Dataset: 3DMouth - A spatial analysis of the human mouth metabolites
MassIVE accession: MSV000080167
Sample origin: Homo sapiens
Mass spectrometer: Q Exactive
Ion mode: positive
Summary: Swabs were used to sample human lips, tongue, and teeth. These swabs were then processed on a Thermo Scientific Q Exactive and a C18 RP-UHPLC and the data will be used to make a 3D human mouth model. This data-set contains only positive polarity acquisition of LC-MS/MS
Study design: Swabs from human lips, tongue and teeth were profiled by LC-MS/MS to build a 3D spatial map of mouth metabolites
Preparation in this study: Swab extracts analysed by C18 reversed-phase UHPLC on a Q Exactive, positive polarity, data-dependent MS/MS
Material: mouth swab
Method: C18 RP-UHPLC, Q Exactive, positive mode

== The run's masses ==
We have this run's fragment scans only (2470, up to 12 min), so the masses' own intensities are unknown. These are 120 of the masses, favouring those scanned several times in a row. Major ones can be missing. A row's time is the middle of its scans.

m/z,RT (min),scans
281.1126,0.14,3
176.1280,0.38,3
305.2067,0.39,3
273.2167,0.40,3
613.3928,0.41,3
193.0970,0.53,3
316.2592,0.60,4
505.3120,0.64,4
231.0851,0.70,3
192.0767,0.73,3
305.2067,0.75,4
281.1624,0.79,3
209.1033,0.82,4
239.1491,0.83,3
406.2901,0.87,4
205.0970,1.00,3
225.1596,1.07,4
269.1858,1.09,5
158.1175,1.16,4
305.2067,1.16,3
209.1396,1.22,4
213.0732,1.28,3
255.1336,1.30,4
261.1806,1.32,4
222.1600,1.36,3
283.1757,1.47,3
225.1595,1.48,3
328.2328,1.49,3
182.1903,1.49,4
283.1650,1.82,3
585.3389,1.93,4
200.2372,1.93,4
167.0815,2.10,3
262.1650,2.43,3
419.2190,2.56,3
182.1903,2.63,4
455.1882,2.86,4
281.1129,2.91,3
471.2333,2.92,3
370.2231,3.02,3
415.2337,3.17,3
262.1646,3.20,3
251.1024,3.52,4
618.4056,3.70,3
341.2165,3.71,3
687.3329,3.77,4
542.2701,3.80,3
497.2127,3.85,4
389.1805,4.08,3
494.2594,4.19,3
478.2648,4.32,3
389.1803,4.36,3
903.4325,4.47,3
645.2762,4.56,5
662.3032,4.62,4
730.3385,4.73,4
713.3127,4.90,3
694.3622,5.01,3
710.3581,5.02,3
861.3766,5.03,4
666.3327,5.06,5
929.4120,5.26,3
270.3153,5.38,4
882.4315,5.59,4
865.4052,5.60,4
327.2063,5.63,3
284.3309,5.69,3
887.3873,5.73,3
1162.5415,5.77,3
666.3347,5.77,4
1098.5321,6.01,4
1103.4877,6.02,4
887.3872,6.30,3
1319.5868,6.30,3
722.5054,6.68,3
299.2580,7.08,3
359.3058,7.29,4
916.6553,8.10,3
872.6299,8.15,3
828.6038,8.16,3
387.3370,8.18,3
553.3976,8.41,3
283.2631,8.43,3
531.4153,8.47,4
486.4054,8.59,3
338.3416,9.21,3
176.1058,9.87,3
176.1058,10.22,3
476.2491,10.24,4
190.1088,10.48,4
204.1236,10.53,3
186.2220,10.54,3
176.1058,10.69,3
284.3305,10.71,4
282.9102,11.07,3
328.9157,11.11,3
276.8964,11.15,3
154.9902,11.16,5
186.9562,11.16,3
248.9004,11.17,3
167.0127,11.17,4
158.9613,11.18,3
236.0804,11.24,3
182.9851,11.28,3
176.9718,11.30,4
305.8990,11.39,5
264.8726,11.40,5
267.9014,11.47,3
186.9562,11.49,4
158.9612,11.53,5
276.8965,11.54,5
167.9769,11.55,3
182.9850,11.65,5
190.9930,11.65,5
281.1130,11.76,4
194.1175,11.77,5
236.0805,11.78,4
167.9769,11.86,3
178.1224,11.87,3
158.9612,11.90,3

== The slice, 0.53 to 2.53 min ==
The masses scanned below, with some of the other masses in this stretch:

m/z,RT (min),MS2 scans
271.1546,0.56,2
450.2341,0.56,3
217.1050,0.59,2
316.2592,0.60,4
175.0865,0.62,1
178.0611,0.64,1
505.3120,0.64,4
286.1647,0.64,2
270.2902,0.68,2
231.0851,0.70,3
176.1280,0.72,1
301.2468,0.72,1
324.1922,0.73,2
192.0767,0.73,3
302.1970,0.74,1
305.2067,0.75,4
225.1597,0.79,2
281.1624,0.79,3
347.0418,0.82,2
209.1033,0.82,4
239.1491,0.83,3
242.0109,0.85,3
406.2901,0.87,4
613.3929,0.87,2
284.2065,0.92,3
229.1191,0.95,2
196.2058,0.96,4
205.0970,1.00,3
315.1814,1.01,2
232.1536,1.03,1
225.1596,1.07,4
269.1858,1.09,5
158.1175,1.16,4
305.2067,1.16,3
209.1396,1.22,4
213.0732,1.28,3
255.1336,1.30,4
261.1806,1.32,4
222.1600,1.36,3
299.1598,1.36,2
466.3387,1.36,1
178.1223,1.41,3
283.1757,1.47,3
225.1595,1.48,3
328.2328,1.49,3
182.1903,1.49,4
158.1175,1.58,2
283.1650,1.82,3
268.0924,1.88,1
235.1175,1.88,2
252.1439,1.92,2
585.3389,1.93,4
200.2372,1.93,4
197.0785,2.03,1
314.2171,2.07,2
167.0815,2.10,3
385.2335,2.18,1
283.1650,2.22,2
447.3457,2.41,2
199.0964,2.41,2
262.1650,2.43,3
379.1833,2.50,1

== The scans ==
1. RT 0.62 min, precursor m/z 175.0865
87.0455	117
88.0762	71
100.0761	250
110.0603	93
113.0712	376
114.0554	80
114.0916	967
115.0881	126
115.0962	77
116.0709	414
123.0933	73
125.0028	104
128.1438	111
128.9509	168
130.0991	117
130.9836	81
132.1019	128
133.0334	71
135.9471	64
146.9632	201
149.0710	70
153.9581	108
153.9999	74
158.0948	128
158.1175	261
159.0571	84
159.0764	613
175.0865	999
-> Tentative composition C10H11N2O+. This spectrum alone may not be enough to confirm it.

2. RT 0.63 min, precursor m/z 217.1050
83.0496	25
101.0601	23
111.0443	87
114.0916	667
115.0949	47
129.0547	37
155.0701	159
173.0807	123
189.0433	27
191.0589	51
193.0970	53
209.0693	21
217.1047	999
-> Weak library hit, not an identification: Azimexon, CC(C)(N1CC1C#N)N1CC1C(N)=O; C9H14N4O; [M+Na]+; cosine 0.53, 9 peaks. No confident formula.

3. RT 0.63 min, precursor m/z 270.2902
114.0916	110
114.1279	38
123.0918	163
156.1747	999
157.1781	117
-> Tentative composition C16H36N3+.
Annotated peaks: 156.1747: C10H22N+

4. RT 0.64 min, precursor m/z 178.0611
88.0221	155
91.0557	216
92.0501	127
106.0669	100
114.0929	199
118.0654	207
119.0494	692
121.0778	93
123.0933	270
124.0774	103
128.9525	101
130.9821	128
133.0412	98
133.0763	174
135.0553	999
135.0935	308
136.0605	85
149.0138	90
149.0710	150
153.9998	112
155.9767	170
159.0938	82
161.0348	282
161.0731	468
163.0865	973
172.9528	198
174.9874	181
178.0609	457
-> Ion formula C8H8N3O2+; adduct and structure open.

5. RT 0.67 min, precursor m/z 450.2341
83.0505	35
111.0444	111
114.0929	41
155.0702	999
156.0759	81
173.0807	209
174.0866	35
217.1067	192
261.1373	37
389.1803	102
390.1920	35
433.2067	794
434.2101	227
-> [M+NH4]+ of C20H32O10, probably 1,4,7,14,17,20-hexaoxacyclohexacosane-8,13,21,26-tetrone, O=C1CCCCC(=O)OCCOCCOC(=O)CCCCC(=O)OCCOCCO1. Class: Carboxylic acids and derivatives.
Annotated peaks: 111.0444: C6H7O2+ | 173.0807: C8H13O4+ | 217.1067: C10H17O5+ | 389.1803: C18H29O9+ (loss of C2H7NO) | 433.2067: C20H33O10+ (loss of NH3)
Possible structures for C20H32O10 [M+NH4]+ (probability): 1,4,7,14,17,20-hexaoxacyclohexacosane-8,13,21,26-tetrone, O=C1CCCCC(=O)OCCOCCOC(=O)CCCCC(=O)OCCOCCO1: 74% | not listed: 26%

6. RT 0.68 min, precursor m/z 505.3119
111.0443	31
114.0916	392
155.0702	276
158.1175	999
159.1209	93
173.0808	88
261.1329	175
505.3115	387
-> Tentative composition C24H45N2O9+.
Annotated peaks: 114.0916: C6H12NO+ | 158.1175: C8H16NO2+ | 173.0808: C8H13O4+ | 261.1329: C12H21O6+ | 505.3115: C24H45N2O9+ precursor

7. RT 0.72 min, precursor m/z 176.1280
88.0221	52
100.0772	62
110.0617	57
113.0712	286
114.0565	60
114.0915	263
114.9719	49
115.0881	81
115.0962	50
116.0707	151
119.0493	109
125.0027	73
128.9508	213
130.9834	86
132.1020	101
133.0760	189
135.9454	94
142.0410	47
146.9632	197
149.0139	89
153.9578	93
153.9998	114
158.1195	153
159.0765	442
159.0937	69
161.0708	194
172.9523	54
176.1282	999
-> Likely formula C8H17NO3 ([M+H]+, ion C8H18NO3+).

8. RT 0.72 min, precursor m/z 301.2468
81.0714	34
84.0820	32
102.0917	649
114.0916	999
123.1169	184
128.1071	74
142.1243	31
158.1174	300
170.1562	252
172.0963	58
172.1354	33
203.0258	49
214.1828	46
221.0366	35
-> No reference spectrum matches. Candidate ion formulas, none certain: C16H33N2O3+, score 0.28. Low-mass fragments fit 123.1169 C9H15+.

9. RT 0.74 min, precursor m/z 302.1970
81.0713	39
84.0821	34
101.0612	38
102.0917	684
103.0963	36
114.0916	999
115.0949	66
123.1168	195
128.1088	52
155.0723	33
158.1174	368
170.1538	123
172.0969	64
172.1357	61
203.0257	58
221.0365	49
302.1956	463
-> Likely formula C15H27NO5 ([M+H]+, ion C15H28NO5+). This scan alone may not settle the call.
Annotated peaks: 102.0917: C5H12NO+ | 114.0916: C6H12NO+ | 123.1168: C9H15+ | 158.1174: C8H16NO2+ | 170.1538: C10H20NO+ | 172.0969: C8H14NO3+ | 302.1956: C15H28NO5+ precursor
Possible structures for C15H27NO5 [M+H]+ (probability): CC1(C)CC(O)CC(C)(C)N1CCOC(=O)CCC(=O)O: 38% | not listed: 62%

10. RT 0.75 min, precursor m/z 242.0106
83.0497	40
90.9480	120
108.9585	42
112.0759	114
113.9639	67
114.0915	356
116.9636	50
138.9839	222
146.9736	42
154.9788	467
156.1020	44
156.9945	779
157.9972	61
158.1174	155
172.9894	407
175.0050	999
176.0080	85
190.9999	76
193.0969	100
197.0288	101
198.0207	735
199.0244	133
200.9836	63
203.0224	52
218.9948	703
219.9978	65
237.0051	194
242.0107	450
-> Reads as iron adduct ion (FeC8H12NO4+).

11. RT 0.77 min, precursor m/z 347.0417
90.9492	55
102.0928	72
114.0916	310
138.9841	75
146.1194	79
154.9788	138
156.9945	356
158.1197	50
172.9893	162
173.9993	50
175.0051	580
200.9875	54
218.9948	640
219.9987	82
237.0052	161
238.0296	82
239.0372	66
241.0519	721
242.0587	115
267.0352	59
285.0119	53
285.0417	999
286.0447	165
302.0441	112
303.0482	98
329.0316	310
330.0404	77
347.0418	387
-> Reads as metal adduct ion.

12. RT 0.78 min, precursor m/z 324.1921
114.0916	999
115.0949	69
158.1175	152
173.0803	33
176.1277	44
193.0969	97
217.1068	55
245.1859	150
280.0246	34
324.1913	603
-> Likely formula C16H25N3O4 ([M+H]+, ion C16H26N3O4+).
Annotated peaks: 114.0916: C6H12NO+ | 158.1175: C8H16NO2+ | 176.1277: C8H18NO3+ | 193.0969: C10H13N2O2+ | 324.1913: C16H26N3O4+ precursor

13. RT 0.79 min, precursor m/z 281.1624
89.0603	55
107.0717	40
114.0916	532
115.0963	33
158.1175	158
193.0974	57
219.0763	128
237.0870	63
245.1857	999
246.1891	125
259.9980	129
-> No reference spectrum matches. No confident formula. Losses from the precursor: HCl to 245.1857. Low-mass fragments fit 89.0603 C4H9O2+.

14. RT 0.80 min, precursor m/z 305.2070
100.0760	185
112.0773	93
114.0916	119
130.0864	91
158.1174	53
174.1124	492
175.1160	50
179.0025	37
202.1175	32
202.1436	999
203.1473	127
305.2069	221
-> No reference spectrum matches. Candidate ion formulas, none certain: C14H29N2O5+, score 0.67. Top candidate: [M+H]+ of C14H28N2O5. Assuming C14H29N2O5+: fragments: 202.1436 C10H20NO3+, 174.1124 C8H16NO3+, 158.1174 C8H16NO2+, 130.0864 C6H12NO2+, 114.0916 C6H12NO+, 100.0760 C5H10NO+.

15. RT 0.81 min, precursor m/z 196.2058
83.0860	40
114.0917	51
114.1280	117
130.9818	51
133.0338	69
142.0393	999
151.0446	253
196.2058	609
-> Tentative composition C13H26N+. This scan alone may not settle the call. Much of the strong signal is not assigned to this ion.

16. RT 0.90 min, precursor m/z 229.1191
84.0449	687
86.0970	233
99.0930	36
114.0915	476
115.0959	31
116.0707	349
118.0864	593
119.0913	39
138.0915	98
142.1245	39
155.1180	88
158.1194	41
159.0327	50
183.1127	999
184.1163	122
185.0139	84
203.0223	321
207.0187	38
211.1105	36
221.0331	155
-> Tentative: Pyroglutamylvaline (C10H16N2O4, [M+H]+), CC(C)C(NC(=O)C1CCC(=O)N1)C(=O)O, or a close isomer. Class: Carboxylic acids and derivatives.
Annotated peaks: 84.0449: C4H6NO+ | 86.0970: C5H12N+ | 116.0707: C5H10NO2+ | 118.0864: C5H12NO2+ | 138.0915: C8H12NO+ (loss of C2H5NO3) | 155.1180: C8H15N2O+ (loss of C2H2O3) | 183.1127: C9H15N2O2+ (loss of CH2O2)

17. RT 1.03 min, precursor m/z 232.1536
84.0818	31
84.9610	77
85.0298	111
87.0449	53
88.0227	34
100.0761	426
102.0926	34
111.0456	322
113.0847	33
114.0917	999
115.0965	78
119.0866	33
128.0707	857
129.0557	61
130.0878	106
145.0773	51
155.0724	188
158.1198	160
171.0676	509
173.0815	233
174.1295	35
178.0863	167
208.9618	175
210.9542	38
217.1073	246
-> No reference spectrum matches. No confident formula. Losses from the precursor: C3H9N to 173.0815. Low-mass fragments fit 129.0557 C6H9O3+, 100.0761 C5H10NO+, 87.0449 C4H7O2+.

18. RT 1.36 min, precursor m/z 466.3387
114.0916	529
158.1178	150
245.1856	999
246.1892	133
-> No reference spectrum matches. No confident formula.

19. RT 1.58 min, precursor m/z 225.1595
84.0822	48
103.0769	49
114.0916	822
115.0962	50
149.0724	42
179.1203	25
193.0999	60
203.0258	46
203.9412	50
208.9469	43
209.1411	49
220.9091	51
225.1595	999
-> Tentative composition C12H21N2O2+.
Annotated peaks: 114.0916: C6H12NO+ | 225.1595: C12H21N2O2+ precursor

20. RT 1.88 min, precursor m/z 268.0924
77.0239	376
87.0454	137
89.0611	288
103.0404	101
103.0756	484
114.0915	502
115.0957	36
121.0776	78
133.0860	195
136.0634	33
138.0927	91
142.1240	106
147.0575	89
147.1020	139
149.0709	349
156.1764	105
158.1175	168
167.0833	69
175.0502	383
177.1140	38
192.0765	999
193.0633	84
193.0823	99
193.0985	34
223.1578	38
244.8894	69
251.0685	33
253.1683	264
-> Likely formula C11H13N3O5 ([M+H]+, ion C11H14N3O5+). Class: Benzene and substituted derivatives.
Annotated peaks: 77.0239: C2H5O3+ | 103.0756: C5H11O2+ | 149.0709: C8H9N2O+ | 175.0502: C9H7N2O2+ (loss of C2H7NO3) | 192.0765: C9H10N3O2+ (loss of C2H4O3)

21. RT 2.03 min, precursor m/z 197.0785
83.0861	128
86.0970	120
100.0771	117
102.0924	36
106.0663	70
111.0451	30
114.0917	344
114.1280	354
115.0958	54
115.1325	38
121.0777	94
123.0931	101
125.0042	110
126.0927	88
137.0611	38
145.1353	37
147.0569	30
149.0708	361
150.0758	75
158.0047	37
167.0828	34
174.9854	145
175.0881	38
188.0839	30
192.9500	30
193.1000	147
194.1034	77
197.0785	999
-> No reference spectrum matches. No confident formula. Low-mass fragments fit 83.0861 C6H11+.

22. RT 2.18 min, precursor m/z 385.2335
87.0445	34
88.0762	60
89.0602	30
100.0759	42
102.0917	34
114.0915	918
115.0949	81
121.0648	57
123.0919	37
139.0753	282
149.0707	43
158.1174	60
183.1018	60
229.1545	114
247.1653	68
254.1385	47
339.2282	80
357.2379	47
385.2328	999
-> Likely formula C19H32N2O6 ([M+H]+, ion C19H33N2O6+).
Annotated peaks: 88.0762: C4H10NO+ | 100.0759: C5H10NO+ | 114.0915: C6H12NO+ | 121.0648: C8H9O+ | 123.0919: C7H11N2+ | 139.0753: C8H11O2+ | 149.0707: C8H9N2O+ | 158.1174: C8H16NO2+ | 183.1018: C10H15O3+ | 229.1545: C11H21N2O3+ | 247.1653: C11H23N2O4+ | 254.1385: C13H20NO4+ | 339.2282: C18H31N2O4+ (loss of CH2O2) | 357.2379: C18H33N2O5+ (loss of CO) | 385.2328: C19H33N2O6+ precursor

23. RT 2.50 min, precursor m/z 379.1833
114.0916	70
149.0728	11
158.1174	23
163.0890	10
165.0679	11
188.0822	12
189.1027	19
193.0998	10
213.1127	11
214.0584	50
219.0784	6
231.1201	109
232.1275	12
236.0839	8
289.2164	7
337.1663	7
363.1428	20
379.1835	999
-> Ion formula C17H28N2NaO6+; adduct and structure open. This ion alone may not settle the call.
Annotated peaks: 114.0916: C6H12NO+ | 158.1174: C8H16NO2+ | 188.0822: C10H13NaO2+• | 189.1027: C11H13N2O+ | 213.1127: C11H17O4+ | 214.0584: C8H10N2O5+• | 231.1201: C9H20NaO5+ | 379.1835: C17H28N2NaO6+ precursor

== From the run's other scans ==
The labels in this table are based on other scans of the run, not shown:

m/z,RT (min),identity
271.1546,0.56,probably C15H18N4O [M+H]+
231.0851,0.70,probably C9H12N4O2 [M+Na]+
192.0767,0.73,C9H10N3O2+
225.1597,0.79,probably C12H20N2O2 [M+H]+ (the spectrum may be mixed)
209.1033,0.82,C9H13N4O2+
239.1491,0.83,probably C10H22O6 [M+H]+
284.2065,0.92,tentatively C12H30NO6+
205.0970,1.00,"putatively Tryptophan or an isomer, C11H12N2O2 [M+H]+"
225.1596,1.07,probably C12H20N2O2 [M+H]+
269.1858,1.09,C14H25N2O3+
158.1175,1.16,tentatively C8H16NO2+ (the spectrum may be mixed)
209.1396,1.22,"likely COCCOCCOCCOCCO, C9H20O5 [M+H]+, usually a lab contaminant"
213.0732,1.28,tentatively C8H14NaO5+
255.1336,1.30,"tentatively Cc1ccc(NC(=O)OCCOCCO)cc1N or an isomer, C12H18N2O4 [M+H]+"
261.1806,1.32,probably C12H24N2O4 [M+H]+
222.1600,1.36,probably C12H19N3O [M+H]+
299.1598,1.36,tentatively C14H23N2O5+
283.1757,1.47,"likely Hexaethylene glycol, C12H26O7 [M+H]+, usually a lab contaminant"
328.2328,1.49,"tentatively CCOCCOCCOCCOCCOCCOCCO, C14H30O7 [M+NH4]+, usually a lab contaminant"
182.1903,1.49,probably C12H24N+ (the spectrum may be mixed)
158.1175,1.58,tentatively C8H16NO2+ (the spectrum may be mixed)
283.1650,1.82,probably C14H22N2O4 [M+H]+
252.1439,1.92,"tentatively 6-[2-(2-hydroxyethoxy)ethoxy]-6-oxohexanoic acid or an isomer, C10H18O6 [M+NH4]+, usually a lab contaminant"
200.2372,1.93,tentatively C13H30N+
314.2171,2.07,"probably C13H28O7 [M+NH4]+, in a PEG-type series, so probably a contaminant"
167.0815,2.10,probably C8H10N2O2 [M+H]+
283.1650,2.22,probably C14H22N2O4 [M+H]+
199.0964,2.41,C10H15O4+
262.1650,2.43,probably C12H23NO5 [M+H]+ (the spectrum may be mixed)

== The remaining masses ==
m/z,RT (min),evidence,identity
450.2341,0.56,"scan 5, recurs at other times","likely 1,4,7,14,17,20-hexaoxacyclohexacosane-8,13,21,26-tetrone, C20H32O10 [M+NH4]+, usually a lab contaminant (perhaps background, or a peak's tail)"
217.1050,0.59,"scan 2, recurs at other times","unlabelled (perhaps background, or a peak's tail)"
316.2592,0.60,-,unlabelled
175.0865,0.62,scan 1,tentatively C10H11N2O+
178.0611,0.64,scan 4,probably C8H8N3O2+
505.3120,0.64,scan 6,tentatively C24H45N2O9+
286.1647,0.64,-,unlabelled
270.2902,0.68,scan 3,tentatively C16H36N3+
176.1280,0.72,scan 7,probably C8H17NO3 [M+H]+
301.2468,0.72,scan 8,unlabelled
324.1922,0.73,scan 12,probably C16H25N3O4 [M+H]+
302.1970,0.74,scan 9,probably C15H27NO5 [M+H]+
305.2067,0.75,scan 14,unlabelled
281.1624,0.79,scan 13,unlabelled
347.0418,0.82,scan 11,probably a metal adduct ion
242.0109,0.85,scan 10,probably an iron adduct ion
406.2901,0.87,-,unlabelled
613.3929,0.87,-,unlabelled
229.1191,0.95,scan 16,"tentatively Pyroglutamylvaline or an isomer, C10H16N2O4 [M+H]+"
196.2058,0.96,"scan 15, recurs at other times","tentatively C13H26N+ (the spectrum may be mixed) (perhaps background, or a peak's tail)"
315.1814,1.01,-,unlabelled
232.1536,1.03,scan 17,unlabelled
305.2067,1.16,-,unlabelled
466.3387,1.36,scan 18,unlabelled
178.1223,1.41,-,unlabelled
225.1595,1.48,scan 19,tentatively C12H21N2O2+
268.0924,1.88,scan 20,probably C11H13N3O5 [M+H]+
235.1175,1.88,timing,"probably [M+H]+ of the molecule that gives 252.1439 (C10H18O6), usually a lab contaminant"
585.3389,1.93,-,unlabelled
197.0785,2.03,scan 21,unlabelled
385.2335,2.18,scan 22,probably C19H32N2O6 [M+H]+
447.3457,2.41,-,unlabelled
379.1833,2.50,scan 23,probably C17H28N2NaO6+

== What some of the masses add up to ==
- At 1.92 min, 2 masses probably come from one molecule, tentatively 6-[2-(2-hydroxyethoxy)ethoxy]-6-oxohexanoic acid or an isomer (C10H18O6), usually a lab contaminant: 252.1439 [M+NH4]+ and 235.1175 [M+H]+.